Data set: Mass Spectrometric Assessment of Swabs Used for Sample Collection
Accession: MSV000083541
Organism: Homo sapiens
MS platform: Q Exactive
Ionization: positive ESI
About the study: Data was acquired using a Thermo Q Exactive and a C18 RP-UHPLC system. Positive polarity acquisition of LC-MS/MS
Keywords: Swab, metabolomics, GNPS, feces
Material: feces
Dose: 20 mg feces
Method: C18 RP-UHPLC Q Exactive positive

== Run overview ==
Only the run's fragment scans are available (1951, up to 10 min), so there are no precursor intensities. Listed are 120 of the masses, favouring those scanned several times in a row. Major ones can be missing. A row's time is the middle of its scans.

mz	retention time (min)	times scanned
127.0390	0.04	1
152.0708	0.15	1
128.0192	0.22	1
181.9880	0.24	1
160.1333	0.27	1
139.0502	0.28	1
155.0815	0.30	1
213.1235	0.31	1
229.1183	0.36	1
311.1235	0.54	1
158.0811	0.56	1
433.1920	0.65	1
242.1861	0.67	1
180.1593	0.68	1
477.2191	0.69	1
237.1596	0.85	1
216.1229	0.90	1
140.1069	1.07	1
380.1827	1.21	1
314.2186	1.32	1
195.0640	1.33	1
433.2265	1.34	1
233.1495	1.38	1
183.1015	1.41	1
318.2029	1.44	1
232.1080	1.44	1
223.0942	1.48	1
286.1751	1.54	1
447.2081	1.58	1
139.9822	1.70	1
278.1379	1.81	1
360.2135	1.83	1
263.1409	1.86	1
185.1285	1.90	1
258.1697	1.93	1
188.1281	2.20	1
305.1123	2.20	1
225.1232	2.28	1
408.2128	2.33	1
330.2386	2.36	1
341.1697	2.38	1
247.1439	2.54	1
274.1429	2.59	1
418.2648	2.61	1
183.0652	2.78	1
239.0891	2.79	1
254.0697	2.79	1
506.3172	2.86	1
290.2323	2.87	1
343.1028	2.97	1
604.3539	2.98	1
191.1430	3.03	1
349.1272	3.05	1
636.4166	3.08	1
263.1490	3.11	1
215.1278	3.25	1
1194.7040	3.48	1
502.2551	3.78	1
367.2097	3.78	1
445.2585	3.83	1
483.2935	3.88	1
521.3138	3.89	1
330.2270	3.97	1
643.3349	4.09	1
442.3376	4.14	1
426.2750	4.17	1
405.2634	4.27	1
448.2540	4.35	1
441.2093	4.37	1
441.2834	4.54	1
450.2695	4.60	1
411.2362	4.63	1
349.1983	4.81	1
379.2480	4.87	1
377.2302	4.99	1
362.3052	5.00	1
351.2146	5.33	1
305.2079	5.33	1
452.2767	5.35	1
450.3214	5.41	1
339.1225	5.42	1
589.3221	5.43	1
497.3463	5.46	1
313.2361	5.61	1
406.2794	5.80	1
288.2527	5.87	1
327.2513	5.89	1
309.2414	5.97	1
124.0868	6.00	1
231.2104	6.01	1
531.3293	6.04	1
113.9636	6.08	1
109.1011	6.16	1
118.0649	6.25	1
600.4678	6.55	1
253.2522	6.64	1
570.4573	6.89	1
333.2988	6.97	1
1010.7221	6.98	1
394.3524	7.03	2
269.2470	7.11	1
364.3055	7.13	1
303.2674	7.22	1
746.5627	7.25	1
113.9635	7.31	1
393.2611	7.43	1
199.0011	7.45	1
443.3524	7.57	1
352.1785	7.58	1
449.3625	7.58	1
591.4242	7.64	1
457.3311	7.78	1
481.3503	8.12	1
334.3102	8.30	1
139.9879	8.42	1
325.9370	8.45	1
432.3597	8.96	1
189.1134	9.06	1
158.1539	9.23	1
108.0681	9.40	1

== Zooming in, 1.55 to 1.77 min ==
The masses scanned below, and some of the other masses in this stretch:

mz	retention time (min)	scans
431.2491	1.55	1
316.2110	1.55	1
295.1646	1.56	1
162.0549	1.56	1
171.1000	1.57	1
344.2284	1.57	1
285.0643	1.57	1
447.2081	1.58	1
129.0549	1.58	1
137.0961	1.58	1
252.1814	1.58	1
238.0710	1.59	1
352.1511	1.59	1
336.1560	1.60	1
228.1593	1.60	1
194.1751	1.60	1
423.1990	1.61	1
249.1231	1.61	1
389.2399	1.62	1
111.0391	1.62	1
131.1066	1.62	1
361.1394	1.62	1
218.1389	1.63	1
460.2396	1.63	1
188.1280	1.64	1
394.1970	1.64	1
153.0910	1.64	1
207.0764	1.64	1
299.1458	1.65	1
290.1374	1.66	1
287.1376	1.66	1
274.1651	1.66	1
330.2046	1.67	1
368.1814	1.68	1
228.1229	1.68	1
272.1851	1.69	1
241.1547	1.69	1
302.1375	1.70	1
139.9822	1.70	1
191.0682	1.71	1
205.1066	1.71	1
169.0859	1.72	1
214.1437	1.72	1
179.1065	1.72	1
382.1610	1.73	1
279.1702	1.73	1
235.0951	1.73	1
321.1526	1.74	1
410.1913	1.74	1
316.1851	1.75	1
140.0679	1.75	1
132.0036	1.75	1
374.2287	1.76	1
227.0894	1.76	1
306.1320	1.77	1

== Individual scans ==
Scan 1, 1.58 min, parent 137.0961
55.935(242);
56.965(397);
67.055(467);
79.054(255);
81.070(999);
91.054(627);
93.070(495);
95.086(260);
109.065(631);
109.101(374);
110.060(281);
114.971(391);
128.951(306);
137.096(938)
Ion formula C9H13O+; adduct and structure open.
Assigned peaks: 137.096: precursor; 109.101: C8H13+ (CO lost); 109.065: C7H9O+ (C2H4 lost); 95.086: C7H11+ (C2H2O lost); 93.070: C7H9+ (C2H4O lost); 91.054: C7H7+ (C2H6O lost); 81.070: C6H9+ (C3H4O lost); 79.054: C6H7+ (C3H6O lost); 67.055: C5H7+ (C4H6O lost)

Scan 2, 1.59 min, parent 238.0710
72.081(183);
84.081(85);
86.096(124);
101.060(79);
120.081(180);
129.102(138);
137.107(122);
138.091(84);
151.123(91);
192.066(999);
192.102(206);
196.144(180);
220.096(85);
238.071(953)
Ion C11H12NO5+, likely [M+H]+ of C11H11NO5; structure open.
Assigned peaks: 238.071: precursor; 192.066: C10H10NO3+ (CH2O2 lost); 138.091: C8H12NO+ (C3O4 lost); 120.081: C8H10N+ (C3H2O5 lost); 101.060: C5H9O2+ (C6H3NO3 lost)

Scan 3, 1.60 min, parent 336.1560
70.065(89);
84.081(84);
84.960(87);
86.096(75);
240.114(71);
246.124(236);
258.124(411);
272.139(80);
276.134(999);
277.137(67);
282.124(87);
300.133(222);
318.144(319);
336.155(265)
Ion C16H22N3O5+, likely [M+H]+ of C16H21N3O5; structure open.
Assigned peaks: 336.155: precursor; 318.144: C16H20N3O4+ (H2O lost); 300.133: C16H18N3O3+ (2 H2O lost); 282.124: C16H16N3O2+ (3 H2O lost); 276.134: C14H18N3O3+ (C2H4O2 lost); 272.139: C15H18N3O2+ (CH2O2 + H2O lost); 258.124: C14H16N3O2+ (C2H6O3 lost); 246.124: C13H16N3O2+ (C3H6O3 lost); 240.114: C14H14N3O+; 86.096: C5H12N+; 84.081: C5H10N+; 70.065: C4H8N+

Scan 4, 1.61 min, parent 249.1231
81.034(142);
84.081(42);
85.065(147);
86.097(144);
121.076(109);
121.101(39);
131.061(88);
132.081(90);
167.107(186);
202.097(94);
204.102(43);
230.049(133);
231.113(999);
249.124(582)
Ion formula probably C13H17N2O3+.
Assigned peaks: 249.124: precursor; 231.113: C13H15N2O2+ (H2O lost); 204.102: C12H14NO2+ (CH3NO lost); 167.107: C10H15O2+ (C3H2N2O lost); 132.081: C9H10N+ (C4H7NO3 lost); 131.061: C8H7N2+ (C5H10O3 lost); 121.076: C7H9N2+ (C6H8O3 lost); 86.097: C5H12N+ (C8H5NO3 lost); 85.065: C5H9O+ (C8H8N2O2 lost); 84.081: C5H10N+ (C8H7NO3 lost); 81.034: C5H5O+ (C8H12N2O2 lost)

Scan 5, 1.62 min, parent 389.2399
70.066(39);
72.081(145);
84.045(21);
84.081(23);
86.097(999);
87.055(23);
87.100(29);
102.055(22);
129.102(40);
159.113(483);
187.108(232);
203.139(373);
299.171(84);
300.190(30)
Ion C17H33N4O6+, likely [M+H]+ of C17H32N4O6; structure open.
Assigned peaks: 299.171: C13H23N4O4+ (C4H10O2 lost); 203.139: C9H19N2O3+ (C8H14N2O3 lost); 187.108: C8H15N2O3+; 159.113: C7H15N2O2+; 86.097: C5H12N+; 72.081: C4H10N+

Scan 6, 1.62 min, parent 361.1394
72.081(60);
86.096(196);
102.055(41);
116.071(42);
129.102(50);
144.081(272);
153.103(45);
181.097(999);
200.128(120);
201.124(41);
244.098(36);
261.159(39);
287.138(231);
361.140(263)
Ion C18H21N2O6+, likely [M+H]+ of C18H20N2O6; structure open.
Assigned peaks: 361.140: precursor; 287.138: C16H19N2O3+ (C2H2O3 lost); 181.097: C9H13N2O2+ (C9H8O4 lost); 153.103: C8H13N2O+; 144.081: C10H10N+; 129.102: C6H13N2O+; 116.071: C5H10NO2+; 102.055: C4H8NO2+; 86.096: C5H12N+; 72.081: C4H10N+

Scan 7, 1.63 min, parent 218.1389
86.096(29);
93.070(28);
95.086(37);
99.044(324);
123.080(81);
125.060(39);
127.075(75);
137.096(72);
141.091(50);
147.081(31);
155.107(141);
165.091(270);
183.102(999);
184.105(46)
Ion C10H20NO4+, likely [M+NH4]+ of C10H16O4; structure open.
Possible structures for C10H16O4 [M+NH4]+ (probability): 18% 6,9-dioxo-decanoic acid, CC(=O)CCC(=O)CCCCC(=O)O; 82% none of these
Assigned peaks: 183.102: C10H15O3+ (H2O + NH3 lost); 165.091: C10H13O2+ (2 H2O + NH3 lost); 155.107: C9H15O2+ (CH5NO2 lost); 141.091: C8H13O2+ (C2H7NO2 lost); 137.096: C9H13O+; 127.075: C7H11O2+ (C3H9NO2 lost); 123.080: C8H11O+; 99.044: C5H7O2+ (C5H13NO2 lost)

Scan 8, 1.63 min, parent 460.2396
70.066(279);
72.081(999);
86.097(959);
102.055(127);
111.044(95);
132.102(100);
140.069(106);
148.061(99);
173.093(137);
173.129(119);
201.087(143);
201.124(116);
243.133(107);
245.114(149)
Ion C19H34N5O8+, likely [M+H]+ of C19H33N5O8; structure open.
Assigned peaks: 245.114: C10H17N2O5+; 243.133: C11H19N2O4+; 201.124: C9H17N2O3+; 201.087: C8H13N2O4+; 173.129: C8H17N2O2+; 173.093: C7H13N2O3+; 148.061: C5H10NO4+; 140.069: C5H8N4O+•; 132.102: C6H14NO2+; 111.044: C6H7O2+; 102.055: C4H8NO2+; 86.097: C5H12N+; 72.081: C4H10N+; 70.066: C4H8N+

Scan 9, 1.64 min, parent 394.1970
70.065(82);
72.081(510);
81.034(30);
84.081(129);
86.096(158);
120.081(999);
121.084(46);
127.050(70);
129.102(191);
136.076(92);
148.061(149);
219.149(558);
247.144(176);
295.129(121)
Tentatively Val-Phe-Glu, CC(C)C(N)C(=O)NC(Cc1ccccc1)C(=O)NC(CCC(=O)O)C(=O)O or a related isomer (C19H27N3O6, [M+H]+).
Assigned peaks: 295.129: C14H19N2O5+ (C5H9NO lost); 247.144: C14H19N2O2+ (C5H9NO4 lost); 219.149: C13H19N2O+ (C6H9NO5 lost); 148.061: C5H10NO4+; 136.076: C8H10NO+; 129.102: C6H13N2O+; 127.050: C5H7N2O2+; 120.081: C8H10N+; 86.096: C5H12N+; 84.081: C5H10N+; 72.081: C4H10N+; 70.065: C4H8N+

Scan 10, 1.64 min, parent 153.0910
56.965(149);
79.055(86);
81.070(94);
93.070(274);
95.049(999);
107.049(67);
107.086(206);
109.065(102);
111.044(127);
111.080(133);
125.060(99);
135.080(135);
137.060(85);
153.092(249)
Ion formula C9H13O2+; adduct and structure open.
Assigned peaks: 153.092: precursor; 137.060: C8H9O2+ (CH4 lost); 135.080: C9H11O+ (H2O lost); 125.060: C7H9O2+ (C2H4 lost); 111.080: C7H11O+ (C2H2O lost); 111.044: C6H7O2+ (C3H6 lost); 109.065: C7H9O+ (C2H4O lost); 107.086: C8H11+ (CH2O2 lost); 107.049: C7H7O+ (C2H6O lost); 95.049: C6H7O+ (C3H6O lost); 93.070: C7H9+ (C2H4O2 lost); 81.070: C6H9+ (C3H4O2 lost); 79.055: C6H7+ (C3H6O2 lost)

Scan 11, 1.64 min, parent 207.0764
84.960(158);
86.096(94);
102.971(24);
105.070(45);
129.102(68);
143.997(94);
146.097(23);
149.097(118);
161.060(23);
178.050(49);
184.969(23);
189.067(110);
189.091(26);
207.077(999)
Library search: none. No formula scored well. Mass differences fit H2O to 189.067. Small ions: 105.070 C8H9+.

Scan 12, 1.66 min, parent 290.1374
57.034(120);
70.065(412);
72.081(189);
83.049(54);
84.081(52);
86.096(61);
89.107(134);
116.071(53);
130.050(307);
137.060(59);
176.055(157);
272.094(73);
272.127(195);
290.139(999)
Ion formula probably C16H20NO4+.
Assigned peaks: 290.139: precursor; 272.127: C16H18NO3+ (H2O lost); 137.060: C8H9O2+ (C8H11NO2 lost); 130.050: C5H8NO3+ (C11H12O lost); 116.071: C5H10NO2+ (C11H10O2 lost); 86.096: C5H12N+; 84.081: C5H10N+; 83.049: C5H7O+; 72.081: C4H10N+; 70.065: C4H8N+; 57.034: C3H5O+

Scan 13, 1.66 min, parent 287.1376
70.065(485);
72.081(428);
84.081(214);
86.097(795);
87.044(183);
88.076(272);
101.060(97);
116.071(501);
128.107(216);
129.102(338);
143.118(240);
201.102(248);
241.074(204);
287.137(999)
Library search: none. Formula candidates: C16H19N2O3+ 0.26. Small ions: 116.071 C5H10NO2+, 88.076 C4H10NO+, 87.044 C4H7O2+, 86.097 C5H12N+, 84.081 C5H10N+, 72.081 C4H10N+, 70.065 C4H8N+. Commonly read as 86.097 (leucine or isoleucine immonium), 84.081 (lysine or pipecolate immonium), 70.065 (proline immonium), though other structures fit.

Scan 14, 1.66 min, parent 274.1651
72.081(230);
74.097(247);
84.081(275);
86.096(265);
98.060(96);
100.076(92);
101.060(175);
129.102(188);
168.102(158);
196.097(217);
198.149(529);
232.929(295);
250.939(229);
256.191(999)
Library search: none. No formula scored well. Small ions: 129.102 C6H13N2O+, 86.096 C5H12N+, 84.081 C5H10N+, 74.097 C4H12N+, 72.081 C4H10N+. Commonly read as 86.096 (leucine or isoleucine immonium), 84.081 (lysine or pipecolate immonium), though other structures fit.

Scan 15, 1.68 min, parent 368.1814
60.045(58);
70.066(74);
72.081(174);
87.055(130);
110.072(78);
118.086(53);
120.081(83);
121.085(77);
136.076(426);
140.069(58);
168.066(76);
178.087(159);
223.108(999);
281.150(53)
Likely Ser-Tyr-Val, CC(C)C(NC(=O)C(Cc1ccc(O)cc1)NC(=O)C(N)CO)C(=O)O or a close isomer (C17H25N3O6, [M+H]+).
Assigned peaks: 281.150: C14H21N2O4+ (C3H5NO2 lost); 223.108: C11H15N2O3+ (C6H11NO3 lost); 178.087: C10H12NO2+ (C7H14N2O4 lost); 168.066: C8H10NO3+; 136.076: C8H10NO+; 120.081: C8H10N+; 118.086: C5H12NO2+; 110.072: C5H8N3+; 87.055: C3H7N2O+; 72.081: C4H10N+; 70.066: C4H8N+; 60.045: C2H6NO+

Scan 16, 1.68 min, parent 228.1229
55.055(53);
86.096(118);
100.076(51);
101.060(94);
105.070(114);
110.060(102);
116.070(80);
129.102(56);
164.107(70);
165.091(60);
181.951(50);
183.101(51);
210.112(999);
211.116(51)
Ion C11H18NO4+, likely [M+H]+ of C11H17NO4; structure open.
Assigned peaks: 210.112: C11H16NO3+ (H2O lost); 183.101: C10H15O3+ (CH3NO lost); 165.091: C10H13O2+ (CH5NO2 lost); 164.107: C10H14NO+ (CH2O2 + H2O lost); 116.070: C5H10NO2+ (C6H8O2 lost); 110.060: C6H8NO+ (C5H10O3 lost); 105.070: C8H9+ (C3H9NO4 lost); 101.060: C5H9O2+ (C6H9NO2 lost); 100.076: C5H10NO+ (C6H8O3 lost); 86.096: C5H12N+ (C6H6O4 lost); 55.055: C4H7+ (C7H11NO4 lost)

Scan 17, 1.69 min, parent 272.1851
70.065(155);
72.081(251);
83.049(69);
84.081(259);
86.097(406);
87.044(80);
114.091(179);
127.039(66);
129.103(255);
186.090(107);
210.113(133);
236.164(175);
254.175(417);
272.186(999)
Ion formula C14H26NO4+; adduct and structure open.
Assigned peaks: 272.186: precursor; 254.175: C14H24NO3+ (H2O lost); 236.164: C14H22NO2+ (2 H2O lost); 210.113: C11H16NO3+; 127.039: C6H7O3+ (C8H19NO lost); 114.091: C6H12NO+ (C8H14O3 lost); 87.044: C4H7O2+ (C10H19NO2 lost); 86.097: C5H12N+ (C9H14O4 lost); 84.081: C5H10N+ (C9H16O4 lost); 83.049: C5H7O+ (C9H19NO3 lost); 72.081: C4H10N+; 70.065: C4H8N+

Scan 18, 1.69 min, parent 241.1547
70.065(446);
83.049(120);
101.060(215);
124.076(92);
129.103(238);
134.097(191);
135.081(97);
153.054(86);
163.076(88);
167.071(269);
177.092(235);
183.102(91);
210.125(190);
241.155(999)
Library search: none. Formula candidates: C12H21N2O3+ 0.64. If right, neutral C12H20N2O3, [M+H]+. Assuming C12H21N2O3+: assigned ions: 183.102 C10H15O3+, 177.092 C11H13O2+, 167.071 C9H11O3+, 163.076 C10H11O2+, 153.054 C8H9O3+, 135.081 C9H11O+, 134.097 C9H12N+, 129.103 C6H13N2O+, 124.076 C7H10NO+, 101.060 C5H9O2+, 83.049 C5H7O+, 70.065 C4H8N+.

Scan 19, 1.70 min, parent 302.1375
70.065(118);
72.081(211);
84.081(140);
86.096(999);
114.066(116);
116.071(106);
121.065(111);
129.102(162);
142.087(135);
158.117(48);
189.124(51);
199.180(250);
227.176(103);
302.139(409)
Ion formula probably C17H20NO4+.
Assigned peaks: 302.139: precursor; 142.087: C7H12NO2+ (C10H8O2 lost); 121.065: C8H9O+ (C9H11NO3 lost); 116.071: C5H10NO2+ (C12H10O2 lost); 86.096: C5H12N+; 84.081: C5H10N+; 72.081: C4H10N+; 70.065: C4H8N+

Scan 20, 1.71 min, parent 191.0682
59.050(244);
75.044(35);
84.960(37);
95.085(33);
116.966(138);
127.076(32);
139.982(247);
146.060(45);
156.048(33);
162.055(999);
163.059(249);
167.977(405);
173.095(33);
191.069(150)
Ion formula C9H12NaO3+; adduct and structure open. Another ion of the same compound would help confirm this. Much of the strong signal is not assigned to this ion.

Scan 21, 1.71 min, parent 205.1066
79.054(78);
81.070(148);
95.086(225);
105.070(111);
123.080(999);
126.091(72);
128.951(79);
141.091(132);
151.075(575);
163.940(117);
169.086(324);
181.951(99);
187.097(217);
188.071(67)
Ion C9H17O5+, likely [M+H]+ of C9H16O5; structure open.
Possible structures for C9H16O5 [M+H]+ (probability): 15% 4-hydroxynonanedioic acid, O=C(O)CCCCC(O)CCC(=O)O; 8% 3-hydroxynonanedioic acid, O=C(O)CCCCCC(O)CC(=O)O (in silico); 7% 2-hydroxynonanedioic acid, O=C(O)CCCCCCC(O)C(=O)O; 70% none of these
Assigned peaks: 187.097: C9H15O4+ (H2O lost); 169.086: C9H13O3+ (2 H2O lost); 151.075: C9H11O2+ (3 H2O lost); 141.091: C8H13O2+ (CH2O2 + H2O lost); 123.080: C8H11O+; 105.070: C8H9+; 95.086: C7H11+ (C2H6O5 lost); 81.070: C6H9+ (C3H8O5 lost); 79.054: C6H7+

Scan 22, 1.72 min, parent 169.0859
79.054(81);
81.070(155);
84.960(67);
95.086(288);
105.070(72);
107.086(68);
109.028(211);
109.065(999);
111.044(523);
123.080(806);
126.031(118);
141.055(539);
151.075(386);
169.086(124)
Elutes with scan 21, and the two masses fit one molecule, C9H16O5, as [M+H]+ there and [M+H-2H2O]+ here. The ion is then C9H13O3+.
Assigned peaks: 169.086: precursor; 151.075: C9H11O2+ (H2O lost); 141.055: C7H9O3+ (C2H4 lost); 126.031: C6H6O3+•; 123.080: C8H11O+ (CH2O2 lost); 111.044: C6H7O2+ (C3H6O lost); 109.065: C7H9O+ (C2H4O2 lost); 109.028: C6H5O2+ (C3H8O lost); 107.086: C8H11+ (CH2O3 lost); 105.070: C8H9+ (CH2O2 + H2O lost); 95.086: C7H11+ (C2H2O3 lost); 81.070: C6H9+ (C3H4O3 lost); 79.054: C6H7+ (C3H6O3 lost)

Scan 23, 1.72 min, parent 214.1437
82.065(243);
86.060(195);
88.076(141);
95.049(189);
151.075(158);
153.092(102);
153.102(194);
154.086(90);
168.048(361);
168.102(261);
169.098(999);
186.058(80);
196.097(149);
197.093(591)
Ion formula probably C11H20NO3+.

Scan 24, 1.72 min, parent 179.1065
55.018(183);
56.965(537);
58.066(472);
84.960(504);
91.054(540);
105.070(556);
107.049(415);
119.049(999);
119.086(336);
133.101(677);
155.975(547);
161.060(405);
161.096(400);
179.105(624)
Ion formula C11H15O2+; adduct and structure open.
Assigned peaks: 179.105: precursor; 161.096: C11H13O+ (H2O lost); 133.101: C10H13+ (CH2O2 lost); 119.086: C9H11+ (C2H4O2 lost); 119.049: C8H7O+ (C3H8O lost); 107.049: C7H7O+ (C4H8O lost); 105.070: C8H9+ (C3H6O2 lost); 91.054: C7H7+ (C4H8O2 lost); 55.018: C3H3O+ (C8H12O lost)

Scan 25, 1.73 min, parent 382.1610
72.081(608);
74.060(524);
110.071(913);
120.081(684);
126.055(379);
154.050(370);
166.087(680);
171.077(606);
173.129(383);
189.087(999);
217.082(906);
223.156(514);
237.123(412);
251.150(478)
Ion C17H24N3O7+, likely [M+H]+ of C17H23N3O7; structure open.
Possible structures for C17H23N3O7 [M+H]+ (probability): 9% Asp-Thr-Phe, CC(O)C(NC(=O)C(N)CC(=O)O)C(=O)NC(Cc1ccccc1)C(=O)O; 7% Ser-Glu-Phe, NC(CO)C(=O)NC(CCC(=O)O)C(=O)NC(Cc1ccccc1)C(=O)O; 4% Glu-Ser-Phe, NC(CCC(=O)O)C(=O)NC(CO)C(=O)NC(Cc1ccccc1)C(=O)O; 80% none of these
Assigned peaks: 237.123: C12H17N2O3+ (C5H7NO4 lost); 223.156: C13H21NO2+•; 217.082: C8H13N2O5+ (C9H11NO2 lost); 189.087: C7H13N2O4+ (C10H11NO3 lost); 173.129: C8H17N2O2+; 171.077: C7H11N2O3+; 166.087: C9H12NO2+; 154.050: C7H8NO3+; 126.055: C6H8NO2+; 120.081: C8H10N+; 110.071: C5H8N3+; 74.060: C3H8NO+; 72.081: C4H10N+

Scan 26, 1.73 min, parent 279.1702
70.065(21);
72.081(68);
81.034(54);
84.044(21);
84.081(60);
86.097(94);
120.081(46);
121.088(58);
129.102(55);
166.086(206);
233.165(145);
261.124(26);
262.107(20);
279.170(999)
Ion C15H23N2O3+, likely [M+H]+ of C15H22N2O3; structure open. Class: Carboxylic acids and derivatives.
Possible structures for C15H22N2O3 [M+H]+ (probability): 22% H-Leu-Phe-OH, CC(C)CC(N)C(=O)NC(Cc1ccccc1)C(=O)O; 9% H-Ile-Phe, CCC(C)C(N)C(=O)NC(Cc1ccccc1)C(=O)O; 69% none of these
Assigned peaks: 279.170: precursor; 233.165: C14H21N2O+ (CH2O2 lost); 166.086: C9H12NO2+ (C6H11NO lost); 129.102: C6H13N2O+ (C9H10O2 lost); 121.088: C8H11N+•; 120.081: C8H10N+ (C7H13NO3 lost); 86.097: C5H12N+ (C10H11NO3 lost); 84.081: C5H10N+ (C10H13NO3 lost); 84.044: C4H6NO+ (C11H17NO2 lost); 81.034: C5H5O+ (C10H18N2O2 lost); 72.081: C4H10N+; 70.065: C4H8N+

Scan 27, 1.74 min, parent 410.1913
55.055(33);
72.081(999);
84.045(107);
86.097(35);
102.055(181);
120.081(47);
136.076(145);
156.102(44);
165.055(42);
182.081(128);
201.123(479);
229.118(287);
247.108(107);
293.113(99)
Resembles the [M+H]+ spectrum of Glu-Val-Phe (CC(C)C(NC(=O)C(N)CCC(=O)O)C(=O)NC(Cc1ccccc1)C(=O)O, m/z 394.1973); the precursor differs by +O. That gives C19H27N3O7 ([M+H]+). The link is tentative.
Assigned peaks: 229.118: C10H17N2O4+ (C9H11NO3 lost); 201.123: C9H17N2O3+; 182.081: C9H12NO3+; 165.055: C9H9O3+; 156.102: C8H14NO2+; 136.076: C8H10NO+; 120.081: C8H10N+; 102.055: C4H8NO2+; 84.045: C4H6NO+; 72.081: C4H10N+; 55.055: C4H7+

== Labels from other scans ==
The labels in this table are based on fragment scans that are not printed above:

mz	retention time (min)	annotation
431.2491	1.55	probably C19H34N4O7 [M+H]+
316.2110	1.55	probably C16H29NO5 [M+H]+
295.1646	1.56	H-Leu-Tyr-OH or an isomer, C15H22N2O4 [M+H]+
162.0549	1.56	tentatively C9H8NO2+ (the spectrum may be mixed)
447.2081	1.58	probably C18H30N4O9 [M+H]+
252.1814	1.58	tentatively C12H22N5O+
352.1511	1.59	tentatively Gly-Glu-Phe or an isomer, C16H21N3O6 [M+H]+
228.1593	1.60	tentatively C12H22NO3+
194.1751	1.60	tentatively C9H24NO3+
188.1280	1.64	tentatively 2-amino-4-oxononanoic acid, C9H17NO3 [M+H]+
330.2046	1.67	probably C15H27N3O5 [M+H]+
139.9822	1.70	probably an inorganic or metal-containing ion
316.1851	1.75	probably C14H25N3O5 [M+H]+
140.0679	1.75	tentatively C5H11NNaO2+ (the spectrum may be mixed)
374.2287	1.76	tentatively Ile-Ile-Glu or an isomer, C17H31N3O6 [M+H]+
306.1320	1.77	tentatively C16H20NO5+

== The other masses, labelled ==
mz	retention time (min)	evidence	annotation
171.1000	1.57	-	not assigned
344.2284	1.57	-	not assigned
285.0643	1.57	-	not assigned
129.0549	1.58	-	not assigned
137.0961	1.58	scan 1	C9H13O+
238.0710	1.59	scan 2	probably C11H11NO5 [M+H]+
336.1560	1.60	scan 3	probably C16H21N3O5 [M+H]+
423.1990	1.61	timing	probably [2M+Na]+ of the molecule that gives 218.1389 (C10H16O4)
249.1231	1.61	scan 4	tentatively C13H17N2O3+
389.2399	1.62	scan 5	probably C17H32N4O6 [M+H]+
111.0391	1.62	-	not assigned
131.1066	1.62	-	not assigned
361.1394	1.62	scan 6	probably C18H20N2O6 [M+H]+
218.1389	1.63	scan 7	probably C10H16O4 [M+NH4]+
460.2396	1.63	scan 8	probably C19H33N5O8 [M+H]+
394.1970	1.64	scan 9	tentatively Val-Phe-Glu or an isomer, C19H27N3O6 [M+H]+
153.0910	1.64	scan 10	C9H13O2+
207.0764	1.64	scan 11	not assigned
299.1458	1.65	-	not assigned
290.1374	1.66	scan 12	tentatively C16H20NO4+
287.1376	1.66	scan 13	not assigned
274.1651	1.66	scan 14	not assigned
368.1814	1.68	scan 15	likely Ser-Tyr-Val or an isomer, C17H25N3O6 [M+H]+
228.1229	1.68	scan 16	probably C11H17NO4 [M+H]+
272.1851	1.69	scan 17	C14H26NO4+
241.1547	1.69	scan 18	not assigned
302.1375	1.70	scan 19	tentatively C17H20NO4+
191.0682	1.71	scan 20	probably C9H12NaO3+ (the spectrum may be mixed)
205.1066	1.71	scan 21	probably C9H16O5 [M+H]+
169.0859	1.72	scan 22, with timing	probably [M+H-2H2O]+ of the molecule that gives 205.1066 (C9H16O5)
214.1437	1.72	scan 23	tentatively C11H20NO3+
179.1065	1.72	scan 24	C11H15O2+
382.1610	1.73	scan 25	probably C17H23N3O7 [M+H]+
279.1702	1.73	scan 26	probably C15H22N2O3 [M+H]+
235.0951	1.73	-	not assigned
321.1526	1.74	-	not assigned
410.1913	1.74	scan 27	probably C19H27N3O7 [M+H]+
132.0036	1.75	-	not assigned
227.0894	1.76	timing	probably [M+Na]+ of the molecule that gives 205.1066 (C9H16O5)

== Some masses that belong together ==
- At 1.63 min, 2 masses probably come from one molecule, C10H16O4: 218.1389 [M+NH4]+ and 423.1990 [2M+Na]+.
- At 1.71 min, 3 masses probably come from one molecule, C9H16O5: 205.1066 [M+H]+, 227.0894 [M+Na]+ and 169.0859 [M+H-2H2O]+.